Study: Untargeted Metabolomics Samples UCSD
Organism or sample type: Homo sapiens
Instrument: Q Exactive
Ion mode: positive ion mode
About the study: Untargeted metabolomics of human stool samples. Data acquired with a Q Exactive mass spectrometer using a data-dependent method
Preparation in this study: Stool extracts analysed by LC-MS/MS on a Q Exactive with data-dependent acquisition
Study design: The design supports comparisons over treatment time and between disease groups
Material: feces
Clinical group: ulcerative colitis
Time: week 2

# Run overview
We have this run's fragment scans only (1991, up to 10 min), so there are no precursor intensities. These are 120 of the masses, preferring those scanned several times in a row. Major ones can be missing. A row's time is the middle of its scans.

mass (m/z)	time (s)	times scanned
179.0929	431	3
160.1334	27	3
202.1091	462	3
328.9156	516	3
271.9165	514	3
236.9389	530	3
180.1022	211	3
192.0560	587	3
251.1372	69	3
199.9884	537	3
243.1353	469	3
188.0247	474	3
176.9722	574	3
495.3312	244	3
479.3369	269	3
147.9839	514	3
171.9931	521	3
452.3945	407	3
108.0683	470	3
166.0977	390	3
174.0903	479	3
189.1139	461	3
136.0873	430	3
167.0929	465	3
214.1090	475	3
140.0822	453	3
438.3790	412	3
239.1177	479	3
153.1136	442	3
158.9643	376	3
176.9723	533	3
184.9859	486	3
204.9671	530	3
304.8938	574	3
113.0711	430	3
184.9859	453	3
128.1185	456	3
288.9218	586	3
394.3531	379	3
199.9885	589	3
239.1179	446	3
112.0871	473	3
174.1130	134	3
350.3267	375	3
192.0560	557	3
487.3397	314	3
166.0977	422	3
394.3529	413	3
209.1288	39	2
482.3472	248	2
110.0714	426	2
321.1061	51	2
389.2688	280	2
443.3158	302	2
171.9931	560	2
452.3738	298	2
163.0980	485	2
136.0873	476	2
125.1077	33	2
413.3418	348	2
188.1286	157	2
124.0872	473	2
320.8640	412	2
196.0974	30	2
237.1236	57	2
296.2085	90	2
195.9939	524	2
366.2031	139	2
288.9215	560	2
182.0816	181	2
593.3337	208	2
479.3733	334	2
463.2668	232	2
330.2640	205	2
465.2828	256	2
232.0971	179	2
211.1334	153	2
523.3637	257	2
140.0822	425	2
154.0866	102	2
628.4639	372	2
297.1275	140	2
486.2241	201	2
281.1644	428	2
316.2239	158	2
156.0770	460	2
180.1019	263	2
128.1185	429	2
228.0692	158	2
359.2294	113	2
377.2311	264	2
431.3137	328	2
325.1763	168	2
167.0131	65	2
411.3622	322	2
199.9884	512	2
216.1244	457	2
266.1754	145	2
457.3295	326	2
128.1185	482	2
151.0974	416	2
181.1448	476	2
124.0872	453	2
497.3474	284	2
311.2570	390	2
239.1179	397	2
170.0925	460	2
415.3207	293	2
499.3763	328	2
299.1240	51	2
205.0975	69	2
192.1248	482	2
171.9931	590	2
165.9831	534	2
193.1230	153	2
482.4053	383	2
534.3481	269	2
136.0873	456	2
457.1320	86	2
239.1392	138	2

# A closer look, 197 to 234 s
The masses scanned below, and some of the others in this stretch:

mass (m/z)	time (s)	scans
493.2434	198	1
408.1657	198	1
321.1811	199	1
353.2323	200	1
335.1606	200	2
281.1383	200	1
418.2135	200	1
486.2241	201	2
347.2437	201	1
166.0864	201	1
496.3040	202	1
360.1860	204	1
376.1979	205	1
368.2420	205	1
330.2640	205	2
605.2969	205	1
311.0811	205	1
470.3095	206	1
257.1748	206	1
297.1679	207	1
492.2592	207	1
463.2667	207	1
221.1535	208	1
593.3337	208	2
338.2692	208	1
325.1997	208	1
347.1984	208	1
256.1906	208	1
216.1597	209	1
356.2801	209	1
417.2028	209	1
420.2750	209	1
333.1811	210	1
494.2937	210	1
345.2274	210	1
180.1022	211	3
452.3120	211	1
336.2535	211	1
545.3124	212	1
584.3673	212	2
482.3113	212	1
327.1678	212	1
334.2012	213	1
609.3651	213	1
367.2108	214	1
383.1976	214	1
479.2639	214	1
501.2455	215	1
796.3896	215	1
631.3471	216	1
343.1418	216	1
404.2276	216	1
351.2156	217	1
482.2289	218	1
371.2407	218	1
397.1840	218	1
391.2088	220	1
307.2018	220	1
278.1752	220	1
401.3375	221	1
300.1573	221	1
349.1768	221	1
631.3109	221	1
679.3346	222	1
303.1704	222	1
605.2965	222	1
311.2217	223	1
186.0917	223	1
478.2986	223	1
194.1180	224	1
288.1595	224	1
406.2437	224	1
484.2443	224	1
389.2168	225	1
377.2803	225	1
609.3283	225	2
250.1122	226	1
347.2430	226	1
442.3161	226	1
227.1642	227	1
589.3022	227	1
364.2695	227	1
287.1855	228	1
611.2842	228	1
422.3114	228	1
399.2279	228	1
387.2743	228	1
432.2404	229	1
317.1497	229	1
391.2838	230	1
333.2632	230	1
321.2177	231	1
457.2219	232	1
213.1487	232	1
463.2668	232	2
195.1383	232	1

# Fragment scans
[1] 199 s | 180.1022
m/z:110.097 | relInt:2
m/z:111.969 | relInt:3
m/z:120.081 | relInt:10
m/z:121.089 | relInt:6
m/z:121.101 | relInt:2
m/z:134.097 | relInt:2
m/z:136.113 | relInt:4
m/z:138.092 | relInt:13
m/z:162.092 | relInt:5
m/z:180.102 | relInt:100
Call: The ion is C10H14NO2+.
Assigned peaks:
180.102 precursor
162.092 C10H12NO+ (H2O lost)
138.092 C8H12NO+ (C2H2O lost)
136.113 C9H14N+ (CO2 lost)
134.097 C9H12N+ (CH2O2 lost)
121.101 C9H13+ (CHNO2 lost)
121.089 C8H11N+•
120.081 C8H10N+ (C2H4O2 lost)
110.097 C7H12N+ (C3H2O2 lost)

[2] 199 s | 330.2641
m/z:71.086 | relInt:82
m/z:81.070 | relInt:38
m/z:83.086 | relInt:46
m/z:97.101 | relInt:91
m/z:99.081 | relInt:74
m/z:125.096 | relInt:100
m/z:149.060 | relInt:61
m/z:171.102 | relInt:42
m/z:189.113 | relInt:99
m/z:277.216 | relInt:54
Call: The ion is C18H36NO4+. Class: Fatty Acyls.
Assigned peaks:
277.216 C18H29O2+ (2 H2O + NH3 lost)
189.113 C9H17O4+
171.102 C9H15O3+
149.060 C9H9O2+
125.096 C8H13O+
99.081 C6H11O+
97.101 C7H13+
83.086 C6H11+
81.070 C6H9+
71.086 C5H11+

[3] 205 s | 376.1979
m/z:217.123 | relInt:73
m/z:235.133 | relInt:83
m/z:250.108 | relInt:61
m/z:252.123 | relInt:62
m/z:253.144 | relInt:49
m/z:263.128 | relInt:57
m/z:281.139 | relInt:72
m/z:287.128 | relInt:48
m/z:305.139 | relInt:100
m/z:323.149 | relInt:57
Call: Ranked ion formulas (unconfirmed): C17H30NO8+ 0.15.

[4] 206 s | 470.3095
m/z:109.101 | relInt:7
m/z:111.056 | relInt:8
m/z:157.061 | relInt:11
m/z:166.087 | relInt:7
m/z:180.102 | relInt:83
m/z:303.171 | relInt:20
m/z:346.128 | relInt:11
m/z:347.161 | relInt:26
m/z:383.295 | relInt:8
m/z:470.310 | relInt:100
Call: Fragments with one fitting formula: 157.061 C6H9N2O3+, 111.056 C5H7N2O+, 109.101 C8H13+.

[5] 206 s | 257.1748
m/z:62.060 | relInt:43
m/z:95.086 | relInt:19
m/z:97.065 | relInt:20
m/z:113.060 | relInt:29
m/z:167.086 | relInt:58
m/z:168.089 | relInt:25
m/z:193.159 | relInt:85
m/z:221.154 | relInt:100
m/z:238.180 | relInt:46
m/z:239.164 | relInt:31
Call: Ion C14H25O4+, likely [M+H]+ of C14H24O4; structure open.
Assigned peaks:
239.164 C14H23O3+ (H2O lost)
221.154 C14H21O2+ (2 H2O lost)
193.159 C13H21O+ (CH2O2 + H2O lost)
113.060 C6H9O2+
97.065 C6H9O+
95.086 C7H11+

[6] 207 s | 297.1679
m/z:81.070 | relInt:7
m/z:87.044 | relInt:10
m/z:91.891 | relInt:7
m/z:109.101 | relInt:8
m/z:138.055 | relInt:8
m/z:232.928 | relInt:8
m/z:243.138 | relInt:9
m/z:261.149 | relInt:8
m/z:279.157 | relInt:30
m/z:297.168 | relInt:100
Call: Neutral losses: H2O to 279.157. Fragments with one fitting formula: 109.101 C8H13+, 87.044 C4H7O2+, 81.070 C6H9+.

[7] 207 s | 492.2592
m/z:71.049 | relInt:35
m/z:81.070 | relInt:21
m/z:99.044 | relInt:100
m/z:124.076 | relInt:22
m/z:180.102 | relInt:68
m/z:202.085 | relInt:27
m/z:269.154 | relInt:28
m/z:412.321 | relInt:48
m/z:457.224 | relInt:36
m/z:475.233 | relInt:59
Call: Ion formula probably C26H38NO8+.
Assigned peaks:
475.233 C26H35O8+ (NH3 lost)
457.224 C26H33O7+ (H2O + NH3 lost)
269.154 C18H21O2+
180.102 C10H14NO2+
99.044 C5H7O2+
81.070 C6H9+
71.049 C4H7O+

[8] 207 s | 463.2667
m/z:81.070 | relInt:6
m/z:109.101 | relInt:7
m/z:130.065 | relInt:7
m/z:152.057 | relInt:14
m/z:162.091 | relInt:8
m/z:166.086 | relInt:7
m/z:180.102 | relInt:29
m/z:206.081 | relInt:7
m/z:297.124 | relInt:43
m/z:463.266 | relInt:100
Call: Fragments with one fitting formula: 130.065 C9H8N+, 109.101 C8H13+, 81.070 C6H9+.

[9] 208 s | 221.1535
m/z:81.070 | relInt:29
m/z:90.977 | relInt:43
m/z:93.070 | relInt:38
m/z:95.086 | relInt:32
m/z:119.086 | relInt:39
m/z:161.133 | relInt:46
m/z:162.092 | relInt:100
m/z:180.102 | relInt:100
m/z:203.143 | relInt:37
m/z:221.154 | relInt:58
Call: Appears at about the same time as scan 5, and together they fit one molecule, C14H24O4, as [M+H]+ there and [M+H-2H2O]+ here. So this ion is probably C14H21O2+.
Assigned peaks:
221.154 precursor
203.143 C14H19O+ (H2O lost)
161.133 C12H17+ (C2H4O2 lost)
119.086 C9H11+
95.086 C7H11+
93.070 C7H9+
81.070 C6H9+

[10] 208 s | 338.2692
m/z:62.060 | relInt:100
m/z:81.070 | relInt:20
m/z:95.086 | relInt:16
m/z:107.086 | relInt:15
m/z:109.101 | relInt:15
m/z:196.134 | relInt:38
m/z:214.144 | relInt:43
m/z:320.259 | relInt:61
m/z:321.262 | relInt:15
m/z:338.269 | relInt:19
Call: A weak lead: NAE 18:3;O, C20H35NO3, [M+H]+.
Assigned peaks:
338.269 precursor
320.259 C20H34NO2+ (H2O lost)
214.144 C11H20NO3+
196.134 C11H18NO2+
109.101 C8H13+
107.086 C8H11+
95.086 C7H11+
81.070 C6H9+
62.060 C2H8NO+

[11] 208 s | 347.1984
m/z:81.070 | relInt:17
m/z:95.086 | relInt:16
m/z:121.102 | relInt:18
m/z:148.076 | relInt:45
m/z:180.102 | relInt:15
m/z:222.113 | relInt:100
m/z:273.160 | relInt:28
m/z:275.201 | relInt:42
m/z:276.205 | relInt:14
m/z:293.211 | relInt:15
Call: Fragments with one fitting formula: 121.102 C9H13+, 95.086 C7H11+, 81.070 C6H9+.

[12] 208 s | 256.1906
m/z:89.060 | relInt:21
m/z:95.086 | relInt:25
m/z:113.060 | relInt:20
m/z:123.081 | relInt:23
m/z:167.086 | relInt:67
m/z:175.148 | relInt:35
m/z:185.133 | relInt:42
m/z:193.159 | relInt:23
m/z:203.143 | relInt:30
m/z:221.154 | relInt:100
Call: A weak lead: NAE 12:2;O, C14H25NO3, [M+H]+. This scan alone may not settle the call.
Assigned peaks:
221.154 C14H21O2+ (H2O + NH3 lost)
203.143 C14H19O+ (2 H2O + NH3 lost)
193.159 C13H21O+ (CH5NO2 lost)
185.133 C14H17+
175.148 C13H19+
123.081 C8H11O+
113.060 C6H9O2+
95.086 C7H11+

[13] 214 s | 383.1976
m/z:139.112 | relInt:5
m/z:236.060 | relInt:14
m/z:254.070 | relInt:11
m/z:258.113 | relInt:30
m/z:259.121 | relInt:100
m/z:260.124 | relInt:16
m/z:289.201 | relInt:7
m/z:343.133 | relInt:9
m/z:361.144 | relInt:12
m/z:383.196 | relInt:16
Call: Ion formula probably C22H27N2O4+.
Assigned peaks:
383.196 precursor
259.121 C15H17NO3+•
258.113 C15H16NO3+
139.112 C9H15O+

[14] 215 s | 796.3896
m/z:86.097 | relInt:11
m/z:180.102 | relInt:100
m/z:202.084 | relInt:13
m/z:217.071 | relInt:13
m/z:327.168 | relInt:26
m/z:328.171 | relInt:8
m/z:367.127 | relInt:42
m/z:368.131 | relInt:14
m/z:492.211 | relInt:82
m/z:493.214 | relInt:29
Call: Fragments with one fitting formula: 86.097 C5H12N+.

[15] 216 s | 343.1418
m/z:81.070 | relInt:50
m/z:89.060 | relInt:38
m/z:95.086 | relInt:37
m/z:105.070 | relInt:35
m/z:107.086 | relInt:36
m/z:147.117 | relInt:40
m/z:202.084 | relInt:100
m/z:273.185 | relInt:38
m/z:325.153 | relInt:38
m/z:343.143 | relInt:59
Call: Fragments with one fitting formula: 147.117 C11H15+, 107.086 C8H11+, 105.070 C8H9+, 95.086 C7H11+, 89.060 C4H9O2+, 81.070 C6H9+.

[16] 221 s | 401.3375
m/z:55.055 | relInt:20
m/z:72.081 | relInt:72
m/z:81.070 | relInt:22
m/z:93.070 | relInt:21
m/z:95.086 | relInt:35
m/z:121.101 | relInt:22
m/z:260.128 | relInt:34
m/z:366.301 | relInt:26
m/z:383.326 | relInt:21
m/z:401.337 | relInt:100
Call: The ion is C22H45N2O4+. This scan alone may not settle the call.
Assigned peaks:
401.337 precursor
383.326 C22H43N2O3+ (H2O lost)
366.301 C22H40NO3+ (H2O + NH3 lost)
121.101 C9H13+
95.086 C7H11+
93.070 C7H9+
81.070 C6H9+
72.081 C4H10N+
55.055 C4H7+

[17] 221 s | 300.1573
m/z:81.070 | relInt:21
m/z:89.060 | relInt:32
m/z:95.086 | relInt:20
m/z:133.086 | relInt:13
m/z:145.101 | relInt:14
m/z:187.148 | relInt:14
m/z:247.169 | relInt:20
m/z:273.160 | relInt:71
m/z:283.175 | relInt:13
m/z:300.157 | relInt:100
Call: The ion is C16H23NNaO3+. Class: Piperidines. This ion alone may not settle the call.
Assigned peaks:
300.157 precursor
247.169 C16H23O2+ (NNaO lost)
187.148 C14H19+
145.101 C11H13+
95.086 C7H11+
81.070 C6H9+

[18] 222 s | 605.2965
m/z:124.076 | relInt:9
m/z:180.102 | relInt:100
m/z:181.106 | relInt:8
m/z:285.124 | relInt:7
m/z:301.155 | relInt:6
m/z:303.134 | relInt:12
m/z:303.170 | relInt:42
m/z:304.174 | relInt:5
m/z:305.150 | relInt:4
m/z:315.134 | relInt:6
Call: Ion C33H41N4O7+, likely [M+H]+ of C33H40N4O7; structure open. Class: Tetrapyrroles and derivatives.
Assigned peaks:
315.134 C17H19N2O4+
303.170 C17H23N2O3+
303.134 C16H19N2O4+
301.155 C17H21N2O3+
285.124 C16H17N2O3+
180.102 C10H14NO2+
124.076 C7H10NO+

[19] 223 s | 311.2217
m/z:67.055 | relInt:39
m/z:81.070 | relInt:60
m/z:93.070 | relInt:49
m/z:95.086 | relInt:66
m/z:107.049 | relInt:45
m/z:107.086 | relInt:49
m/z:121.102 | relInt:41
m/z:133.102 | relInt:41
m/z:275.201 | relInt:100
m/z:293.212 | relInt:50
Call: The ion is C18H31O4+.
Assigned peaks:
293.212 C18H29O3+ (H2O lost)
275.201 C18H27O2+ (2 H2O lost)
133.102 C10H13+
121.102 C9H13+
107.086 C8H11+
107.049 C7H7O+
95.086 C7H11+
93.070 C7H9+
81.070 C6H9+
67.055 C5H7+

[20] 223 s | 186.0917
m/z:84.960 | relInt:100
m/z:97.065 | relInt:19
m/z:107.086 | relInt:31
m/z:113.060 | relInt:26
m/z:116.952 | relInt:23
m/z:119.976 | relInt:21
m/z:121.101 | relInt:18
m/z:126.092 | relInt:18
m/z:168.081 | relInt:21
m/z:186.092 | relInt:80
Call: Ion formula probably C12H12NO+. Some main peaks are unassigned, so the spectrum may be mixed.

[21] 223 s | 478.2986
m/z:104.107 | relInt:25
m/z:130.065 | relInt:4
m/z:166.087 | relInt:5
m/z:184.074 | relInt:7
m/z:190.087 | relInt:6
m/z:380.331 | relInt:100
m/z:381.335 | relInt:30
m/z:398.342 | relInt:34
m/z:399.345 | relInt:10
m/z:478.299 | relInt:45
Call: Ion formula probably C27H44NO4S+. Class: Steroids and steroid derivatives.
Assigned peaks:
478.299 precursor
398.342 C27H44NO+ (SO3 lost)
380.331 C27H42N+ (H2O4S lost)
190.087 C11H12NO2+
166.087 C9H12NO2+
130.065 C9H8N+
104.107 C5H14NO+

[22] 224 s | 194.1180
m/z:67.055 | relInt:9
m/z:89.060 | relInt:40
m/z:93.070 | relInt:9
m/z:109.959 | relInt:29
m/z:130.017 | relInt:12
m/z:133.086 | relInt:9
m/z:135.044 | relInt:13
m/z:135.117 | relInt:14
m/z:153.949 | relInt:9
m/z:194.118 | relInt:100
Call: Ion formula probably C11H16NO2+.
Assigned peaks:
194.118 precursor
135.117 C10H15+ (CHNO2 lost)
135.044 C8H7O2+ (C3H9N lost)
93.070 C7H9+
67.055 C5H7+
Possible structures (probability):
(4-carboxyphenyl)methyl-trimethylazanium, C[N+](C)(C)Cc1ccc(C(=O)O)cc1 as [M]+: 0.29
1,3-Benzodioxolylbutanamine, CCC(N)Cc1ccc2c(c1)OCO2 as [M+H]+: 0.08
none of these: 0.63

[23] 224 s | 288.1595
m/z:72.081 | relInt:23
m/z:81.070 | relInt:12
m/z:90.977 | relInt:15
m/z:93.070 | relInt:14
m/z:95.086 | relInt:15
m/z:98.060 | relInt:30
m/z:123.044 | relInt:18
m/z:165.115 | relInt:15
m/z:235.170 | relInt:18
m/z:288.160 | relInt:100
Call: Ion C17H22NO3+, likely [M+H]+ of C17H21NO3; structure open.
Assigned peaks:
288.160 precursor
165.115 C10H15NO+•
123.044 C7H7O2+
98.060 C5H8NO+
95.086 C7H11+
93.070 C7H9+
81.070 C6H9+
72.081 C4H10N+
Possible structures for C17H21NO3 [M+H]+ (probability):
O=C(C=CC=CCCc1ccc(O)c(O)c1)N1CCCC1 (in silico): 0.11
none of these: 0.89

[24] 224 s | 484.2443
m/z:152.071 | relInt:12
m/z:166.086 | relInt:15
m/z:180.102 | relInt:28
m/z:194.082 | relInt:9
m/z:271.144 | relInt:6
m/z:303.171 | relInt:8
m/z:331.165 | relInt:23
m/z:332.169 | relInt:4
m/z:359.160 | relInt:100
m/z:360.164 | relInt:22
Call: Ion C26H34N3O6+, likely [M+H]+ of C26H33N3O6; structure open. Class: Tetrapyrroles and derivatives.
Assigned peaks:
359.160 C19H23N2O5+
331.165 C18H23N2O4+
303.171 C17H23N2O3+
271.144 C16H19N2O2+
194.082 C10H12NO3+
180.102 C10H14NO2+
166.086 C9H12NO2+
152.071 C8H10NO2+

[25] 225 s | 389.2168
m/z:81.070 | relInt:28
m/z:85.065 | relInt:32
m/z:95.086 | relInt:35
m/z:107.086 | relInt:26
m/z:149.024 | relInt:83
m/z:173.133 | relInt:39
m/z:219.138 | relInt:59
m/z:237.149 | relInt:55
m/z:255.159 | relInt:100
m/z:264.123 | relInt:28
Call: Ion C19H33O8+, likely [M+H]+ of C19H32O8; structure open.
Assigned peaks:
255.159 C14H23O4+
237.149 C14H21O3+
173.133 C13H17+
149.024 C8H5O3+
107.086 C8H11+
95.086 C7H11+
85.065 C5H9O+
81.070 C6H9+

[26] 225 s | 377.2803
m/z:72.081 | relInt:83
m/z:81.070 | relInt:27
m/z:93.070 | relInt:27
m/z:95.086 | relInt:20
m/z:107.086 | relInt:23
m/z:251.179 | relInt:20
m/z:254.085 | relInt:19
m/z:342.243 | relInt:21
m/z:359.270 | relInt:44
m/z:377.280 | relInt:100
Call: Ion formula probably C22H37N2O3+.
Assigned peaks:
377.280 precursor
359.270 C22H35N2O2+ (H2O lost)
342.243 C22H32NO2+ (H2O + NH3 lost)
251.179 C19H23+
107.086 C8H11+
95.086 C7H11+
93.070 C7H9+
81.070 C6H9+
72.081 C4H10N+

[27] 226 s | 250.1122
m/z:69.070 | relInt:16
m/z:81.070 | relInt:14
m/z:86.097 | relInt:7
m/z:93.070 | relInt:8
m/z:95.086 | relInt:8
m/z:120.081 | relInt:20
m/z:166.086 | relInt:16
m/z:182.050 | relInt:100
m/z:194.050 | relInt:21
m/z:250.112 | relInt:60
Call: Tentatively N-(3-methylbut-2-enyl)-2-methylsulfanyl-7H-purin-6-amine, CSc1nc(NCC=C(C)C)c2[nH]cnc2n1 or a related isomer (C11H15N5S, [M+H]+).
Assigned peaks:
250.112 precursor
194.050 C7H8N5S+ (C4H8 lost)
182.050 C6H8N5S+ (C5H8 lost)
120.081 C8H10N+
95.086 C7H11+
93.070 C7H9+
86.097 C5H12N+
81.070 C6H9+
69.070 C5H9+
Possible structures for C11H15N5S [M+H]+ (probability):
N-(3-methylbut-2-enyl)-2-methylsulfanyl-7H-purin-6-amine, CSc1nc(NCC=C(C)C)c2[nH]cnc2n1: 0.41
none of these: 0.59

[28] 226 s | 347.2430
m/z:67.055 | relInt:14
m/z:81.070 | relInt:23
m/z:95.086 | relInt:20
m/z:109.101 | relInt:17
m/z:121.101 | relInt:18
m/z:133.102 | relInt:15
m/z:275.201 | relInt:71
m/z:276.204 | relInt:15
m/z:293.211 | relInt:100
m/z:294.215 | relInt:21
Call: Ion C18H35O6+, likely [M+H]+ of C18H34O6; structure open. Class: Fatty Acyls.
Assigned peaks:
293.211 C18H29O3+ (3 H2O lost)
275.201 C18H27O2+
133.102 C10H13+
121.101 C9H13+
109.101 C8H13+
95.086 C7H11+
81.070 C6H9+
67.055 C5H7+

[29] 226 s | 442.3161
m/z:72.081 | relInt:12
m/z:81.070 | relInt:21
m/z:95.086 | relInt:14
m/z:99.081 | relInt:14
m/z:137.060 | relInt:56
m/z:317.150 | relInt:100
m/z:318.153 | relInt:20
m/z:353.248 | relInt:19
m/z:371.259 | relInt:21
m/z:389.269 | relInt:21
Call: Ion C24H44NO6+, likely [M+NH4]+ of C24H40O6; structure open. Class: Steroids and steroid derivatives. This scan alone may not settle the call.
Assigned peaks:
389.269 C24H37O4+ (2 H2O + NH3 lost)
371.259 C24H35O3+
353.248 C24H33O2+
137.060 C8H9O2+
99.081 C6H11O+
95.086 C7H11+
81.070 C6H9+
Possible structures for C24H40O6 [M+NH4]+ (probability):
CC(CCC(=O)O)C1CCC2C3C(O)CC4(O)CC(O)CCC4(C)C3CC(O)C12C: 0.07
CC(CCC(=O)O)C1CCC2C3CCC4CC(O)(O)C(O)(O)CC4(C)C3CCC12C: 0.03
none of these: 0.90

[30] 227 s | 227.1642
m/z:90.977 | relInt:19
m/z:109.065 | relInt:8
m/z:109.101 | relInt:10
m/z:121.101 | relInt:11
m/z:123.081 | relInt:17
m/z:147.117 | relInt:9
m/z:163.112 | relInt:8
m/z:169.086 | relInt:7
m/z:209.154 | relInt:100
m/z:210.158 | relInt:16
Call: The ion is C13H23O3+.
Assigned peaks:
209.154 C13H21O2+ (H2O lost)
169.086 C9H13O3+ (C4H10 lost)
163.112 C11H15O+
147.117 C11H15+
123.081 C8H11O+
121.101 C9H13+
109.101 C8H13+
109.065 C7H9O+

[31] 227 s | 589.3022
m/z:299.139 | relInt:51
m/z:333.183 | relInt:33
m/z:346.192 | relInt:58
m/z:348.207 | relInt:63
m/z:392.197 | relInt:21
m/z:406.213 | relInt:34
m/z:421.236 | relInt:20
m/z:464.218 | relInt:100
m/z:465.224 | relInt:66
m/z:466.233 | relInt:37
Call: Ion C33H41N4O6+, likely [M+H]+ of C33H40N4O6; structure open. Class: Tetrapyrroles and derivatives.
Assigned peaks:
464.218 C26H30N3O5+
421.236 C25H31N3O3+•
406.213 C24H28N3O3+
392.197 C23H26N3O3+
348.207 C22H26N3O+
346.192 C22H24N3O+
333.183 C21H23N3O+•
299.139 C17H19N2O3+
Possible structures for C33H40N4O6 [M+H]+ (probability):
CC=C1C(=CC2=NC(=Cc3[nH]c(CC4NC(=O)C(CC)=C4C)c(C)c3CCC(=O)O)C(CCC(=O)O)=C2C)NC(=O)C1C (in silico): 0.10
none of these: 0.90

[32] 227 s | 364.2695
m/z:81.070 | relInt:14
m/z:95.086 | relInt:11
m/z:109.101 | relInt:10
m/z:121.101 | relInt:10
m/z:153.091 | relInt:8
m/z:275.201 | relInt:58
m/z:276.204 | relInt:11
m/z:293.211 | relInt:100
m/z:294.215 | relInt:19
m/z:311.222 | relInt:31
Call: Appears at about the same time as scan 28, and together they fit one molecule, C18H34O6, as [M+H]+ there and [M+NH4]+ here. That would make the ion C18H38NO6+.
Assigned peaks:
311.222 C18H31O4+ (2 H2O + NH3 lost)
293.211 C18H29O3+
275.201 C18H27O2+
153.091 C9H13O2+
121.101 C9H13+
109.101 C8H13+
95.086 C7H11+
81.070 C6H9+
Possible structures for C18H34O6 [M+NH4]+ (probability):
Phloionic acid, O=C(O)CCCCCCCC(O)C(O)CCCCCCCC(=O)O: 0.46
none of these: 0.54

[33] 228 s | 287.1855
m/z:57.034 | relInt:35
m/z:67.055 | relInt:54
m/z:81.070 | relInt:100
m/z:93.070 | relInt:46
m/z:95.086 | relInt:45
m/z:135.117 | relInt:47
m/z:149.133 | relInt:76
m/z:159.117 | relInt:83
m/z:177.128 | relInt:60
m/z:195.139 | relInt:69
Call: The ion is C15H27O5+.
Assigned peaks:
195.139 C12H19O2+ (C3H8O3 lost)
177.128 C12H17O+
159.117 C12H15+
149.133 C11H17+
135.117 C10H15+
95.086 C7H11+
93.070 C7H9+
81.070 C6H9+
67.055 C5H7+
57.034 C3H5O+

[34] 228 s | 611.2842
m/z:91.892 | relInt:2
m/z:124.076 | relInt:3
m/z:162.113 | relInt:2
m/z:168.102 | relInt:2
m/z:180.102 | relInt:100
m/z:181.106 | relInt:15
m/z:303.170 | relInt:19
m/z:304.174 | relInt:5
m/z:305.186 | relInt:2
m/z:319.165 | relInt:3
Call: Elutes with scan 31, and the two masses fit one molecule, C33H40N4O6, as [M+H]+ there and [M+Na]+ here. That would make the ion C33H40N4NaO6+.
Assigned peaks:
303.170 C17H23N2O3+
180.102 C10H14NO2+
Possible structures for C33H40N4O6 [M+Na]+ (probability):
C=CC1=C(C)C(Cc2[nH]c(Cc3[nH]c(CC4NC(=O)C(C)=C4C=C)c(C)c3CCC(=O)O)c(CCC(=O)O)c2C)NC1=O: 0.17
none of these: 0.83

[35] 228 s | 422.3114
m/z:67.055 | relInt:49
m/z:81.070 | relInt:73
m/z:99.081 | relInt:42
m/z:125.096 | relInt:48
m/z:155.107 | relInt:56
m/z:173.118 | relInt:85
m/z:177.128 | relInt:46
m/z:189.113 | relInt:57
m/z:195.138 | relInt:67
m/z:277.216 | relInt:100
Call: Likely the lipid MG 18:1;O3 (C21H40O7, [M+NH4]+).
Assigned peaks:
277.216 C18H29O2+
195.138 C12H19O2+
189.113 C9H17O4+
177.128 C12H17O+
173.118 C9H17O3+
155.107 C9H15O2+
125.096 C8H13O+
99.081 C6H11O+
81.070 C6H9+
67.055 C5H7+

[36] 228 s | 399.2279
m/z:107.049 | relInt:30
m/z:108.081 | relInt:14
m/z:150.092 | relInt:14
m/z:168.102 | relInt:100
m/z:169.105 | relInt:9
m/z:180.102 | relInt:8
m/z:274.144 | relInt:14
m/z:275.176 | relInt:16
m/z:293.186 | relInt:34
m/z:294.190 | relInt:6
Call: Ion C23H31N2O4+, likely [M+H]+ of C23H30N2O4; structure open.
Assigned peaks:
293.186 C16H25N2O3+
275.176 C16H23N2O2+
274.144 C16H20NO3+
180.102 C10H14NO2+
168.102 C9H14NO2+
150.092 C9H12NO+
108.081 C7H10N+
107.049 C7H7O+

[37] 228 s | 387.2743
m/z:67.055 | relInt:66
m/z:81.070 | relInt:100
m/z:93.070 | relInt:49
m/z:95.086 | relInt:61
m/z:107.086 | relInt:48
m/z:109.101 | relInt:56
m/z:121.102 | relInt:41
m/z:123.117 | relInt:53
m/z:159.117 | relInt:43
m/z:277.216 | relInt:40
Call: Ion C21H39O6+, likely [M+H]+ of C21H38O6; structure open.
Assigned peaks:
277.216 C18H29O2+
159.117 C12H15+
123.117 C9H15+
121.102 C9H13+
109.101 C8H13+
107.086 C8H11+
95.086 C7H11+
93.070 C7H9+
81.070 C6H9+
67.055 C5H7+

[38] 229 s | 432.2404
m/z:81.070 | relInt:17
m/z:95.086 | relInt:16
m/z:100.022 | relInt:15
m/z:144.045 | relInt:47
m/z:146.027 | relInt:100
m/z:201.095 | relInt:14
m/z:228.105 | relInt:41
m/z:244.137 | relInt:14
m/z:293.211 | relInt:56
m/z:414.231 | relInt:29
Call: Ion C21H38NO6S+, likely [M+H]+ of C21H37NO6S; structure open. This scan alone may not settle the call.
Assigned peaks:
414.231 C21H36NO5S+ (H2O lost)
293.211 C18H29O3+
244.137 C12H22NO2S+
228.105 C11H18NO2S+
201.095 C10H17O2S+
146.027 C5H8NO2S+
144.045 C9H6NO+
100.022 C4H6NS+
95.086 C7H11+
81.070 C6H9+

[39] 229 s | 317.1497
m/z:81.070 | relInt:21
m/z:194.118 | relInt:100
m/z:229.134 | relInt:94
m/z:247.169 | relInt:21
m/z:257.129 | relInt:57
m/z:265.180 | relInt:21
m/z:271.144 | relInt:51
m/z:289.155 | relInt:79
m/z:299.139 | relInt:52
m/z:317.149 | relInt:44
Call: The ion is C17H21N2O4+.
Assigned peaks:
317.149 precursor
299.139 C17H19N2O3+ (H2O lost)
289.155 C16H21N2O3+ (CO lost)
271.144 C16H19N2O2+ (CH2O2 lost)
257.129 C15H17N2O2+ (C2H4O2 lost)
229.134 C14H17N2O+ (C3H4O3 lost)
194.118 C11H16NO2+
81.070 C6H9+

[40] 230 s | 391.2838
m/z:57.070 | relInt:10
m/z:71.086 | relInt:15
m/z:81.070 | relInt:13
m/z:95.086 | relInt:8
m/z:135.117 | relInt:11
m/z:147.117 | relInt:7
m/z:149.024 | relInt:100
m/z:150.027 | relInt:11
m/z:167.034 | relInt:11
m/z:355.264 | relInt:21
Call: The ion is C24H39O4+.
Assigned peaks:
355.264 C24H35O2+ (2 H2O lost)
167.034 C8H7O4+
149.024 C8H5O3+
147.117 C11H15+
135.117 C10H15+
95.086 C7H11+
81.070 C6H9+
71.086 C5H11+
57.070 C4H9+

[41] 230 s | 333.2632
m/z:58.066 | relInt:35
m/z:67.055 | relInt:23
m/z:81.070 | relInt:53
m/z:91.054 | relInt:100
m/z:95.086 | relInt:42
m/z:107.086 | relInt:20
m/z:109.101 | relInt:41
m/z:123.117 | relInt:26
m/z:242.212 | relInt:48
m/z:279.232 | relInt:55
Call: Ion C18H37O5+, likely [M+H]+ of C18H36O5; structure open. Class: Fatty Acyls.
Assigned peaks:
279.232 C18H31O2+ (3 H2O lost)
123.117 C9H15+
109.101 C8H13+
107.086 C8H11+
95.086 C7H11+
91.054 C7H7+
81.070 C6H9+
67.055 C5H7+
Possible structures for C18H36O5 [M+H]+ (probability):
Isophloionolic acid, O=C(O)CCCCCCCC(O)C(O)CCCCCCCCO: 0.07
O=C(O)CCCCC(O)C(O)CCCCCCCCCCCO (in silico): 0.05
none of these: 0.88

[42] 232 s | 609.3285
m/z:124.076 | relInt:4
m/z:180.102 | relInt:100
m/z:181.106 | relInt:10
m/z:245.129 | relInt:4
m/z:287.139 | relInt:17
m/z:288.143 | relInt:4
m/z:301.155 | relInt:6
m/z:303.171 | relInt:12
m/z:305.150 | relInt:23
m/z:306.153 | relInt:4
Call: The ion is C33H45N4O7+. Class: Tetrapyrroles and derivatives.
Assigned peaks:
305.150 C16H21N2O4+
303.171 C17H23N2O3+
301.155 C17H21N2O3+
287.139 C16H19N2O3+
180.102 C10H14NO2+

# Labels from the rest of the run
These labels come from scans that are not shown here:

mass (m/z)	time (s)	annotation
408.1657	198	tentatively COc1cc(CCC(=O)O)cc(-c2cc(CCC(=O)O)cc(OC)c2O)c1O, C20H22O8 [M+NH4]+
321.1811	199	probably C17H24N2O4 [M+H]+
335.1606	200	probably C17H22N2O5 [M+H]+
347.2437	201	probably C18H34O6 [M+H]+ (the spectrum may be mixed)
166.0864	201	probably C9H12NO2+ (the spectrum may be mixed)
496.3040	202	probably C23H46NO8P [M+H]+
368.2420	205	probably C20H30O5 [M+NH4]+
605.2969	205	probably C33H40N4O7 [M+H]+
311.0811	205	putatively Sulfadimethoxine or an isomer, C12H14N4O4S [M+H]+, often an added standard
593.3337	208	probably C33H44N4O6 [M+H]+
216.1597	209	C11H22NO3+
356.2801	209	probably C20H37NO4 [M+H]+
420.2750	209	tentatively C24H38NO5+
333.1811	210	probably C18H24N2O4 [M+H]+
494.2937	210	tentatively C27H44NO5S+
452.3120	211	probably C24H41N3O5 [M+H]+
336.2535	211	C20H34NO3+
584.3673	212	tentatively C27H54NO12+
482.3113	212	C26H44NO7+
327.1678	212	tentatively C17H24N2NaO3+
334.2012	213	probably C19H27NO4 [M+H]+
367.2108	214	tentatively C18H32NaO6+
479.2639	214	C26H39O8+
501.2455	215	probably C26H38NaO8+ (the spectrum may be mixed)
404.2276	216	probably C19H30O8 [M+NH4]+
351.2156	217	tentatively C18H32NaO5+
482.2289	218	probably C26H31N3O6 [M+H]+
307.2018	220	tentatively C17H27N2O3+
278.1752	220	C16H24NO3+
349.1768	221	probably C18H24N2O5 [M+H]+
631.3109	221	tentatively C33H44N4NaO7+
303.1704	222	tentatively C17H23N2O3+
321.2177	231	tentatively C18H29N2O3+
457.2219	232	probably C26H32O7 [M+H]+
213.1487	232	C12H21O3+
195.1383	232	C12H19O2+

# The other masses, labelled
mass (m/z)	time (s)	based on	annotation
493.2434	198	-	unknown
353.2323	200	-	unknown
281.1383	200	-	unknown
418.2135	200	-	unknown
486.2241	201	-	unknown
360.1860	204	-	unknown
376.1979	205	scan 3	unknown
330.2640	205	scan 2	C18H36NO4+
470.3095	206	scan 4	unknown
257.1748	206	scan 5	probably C14H24O4 [M+H]+
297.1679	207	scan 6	unknown
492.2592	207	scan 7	tentatively C26H38NO8+
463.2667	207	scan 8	unknown
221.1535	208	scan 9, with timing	probably [M+H-2H2O]+ of the molecule that gives 257.1748 (C14H24O4)
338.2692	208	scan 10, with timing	tentatively NAE 18:3;O, C20H35NO3 [M+H]+, though it may just be [M+H-H2O]+ of the molecule that gives 356.2801 (C20H37NO4)
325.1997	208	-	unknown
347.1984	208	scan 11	unknown
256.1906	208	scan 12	tentatively NAE 12:2;O, C14H25NO3 [M+H]+
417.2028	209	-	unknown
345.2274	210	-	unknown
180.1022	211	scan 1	C10H14NO2+
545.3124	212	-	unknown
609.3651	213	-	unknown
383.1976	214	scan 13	tentatively C22H27N2O4+
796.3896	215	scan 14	unknown
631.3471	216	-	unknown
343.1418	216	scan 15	unknown
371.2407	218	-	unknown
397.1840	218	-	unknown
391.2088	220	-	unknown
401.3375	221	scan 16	probably C22H45N2O4+
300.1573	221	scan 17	probably C16H23NNaO3+
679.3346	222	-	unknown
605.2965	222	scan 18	probably C33H40N4O7 [M+H]+
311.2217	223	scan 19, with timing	probably [M+H-2H2O]+ of the molecule that gives 347.2430 (C18H34O6)
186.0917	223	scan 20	tentatively C12H12NO+ (the spectrum may be mixed)
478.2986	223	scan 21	tentatively C27H44NO4S+
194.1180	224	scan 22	tentatively C11H16NO2+
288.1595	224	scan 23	probably C17H21NO3 [M+H]+
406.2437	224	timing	probably [M+NH4]+ of the molecule that gives 389.2168 (C19H32O8)
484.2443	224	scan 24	probably C26H33N3O6 [M+H]+
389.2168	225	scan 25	probably C19H32O8 [M+H]+
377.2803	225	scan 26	tentatively C22H37N2O3+
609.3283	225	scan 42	C33H45N4O7+
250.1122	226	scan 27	tentatively N-(3-methylbut-2-enyl)-2-methylsulfanyl-7H-purin-6-amine or an isomer, C11H15N5S [M+H]+
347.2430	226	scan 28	probably C18H34O6 [M+H]+
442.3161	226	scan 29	probably C24H40O6 [M+NH4]+
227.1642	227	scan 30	C13H23O3+
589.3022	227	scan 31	probably C33H40N4O6 [M+H]+
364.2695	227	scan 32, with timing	probably [M+NH4]+ of the molecule that gives 347.2430 (C18H34O6)
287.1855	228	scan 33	C15H27O5+
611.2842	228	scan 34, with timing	probably [M+Na]+ of the molecule that gives 589.3022 (C33H40N4O6)
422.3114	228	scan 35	likely MG 18:1;O3, C21H40O7 [M+NH4]+
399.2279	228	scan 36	probably C23H30N2O4 [M+H]+
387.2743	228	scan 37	probably C21H38O6 [M+H]+
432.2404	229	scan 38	probably C21H37NO6S [M+H]+
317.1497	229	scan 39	C17H21N2O4+
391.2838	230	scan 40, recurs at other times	C24H39O4+ (perhaps background, or a peak's tail)
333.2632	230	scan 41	probably C18H36O5 [M+H]+
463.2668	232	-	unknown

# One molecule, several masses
- At 206 s, 2 masses probably come from one molecule, C14H24O4: 257.1748 [M+H]+ and 221.1535 [M+H-2H2O]+.
- At 225 s, 2 masses probably come from one molecule, C19H32O8: 389.2168 [M+H]+ and 406.2437 [M+NH4]+.
- At 226 s, 3 masses probably come from one molecule, C18H34O6: 347.2430 [M+H]+, 364.2695 [M+NH4]+ and 311.2217 [M+H-2H2O]+.
- At 227 s, 2 masses probably come from one molecule, C33H40N4O6: 589.3022 [M+H]+ and 611.2842 [M+Na]+.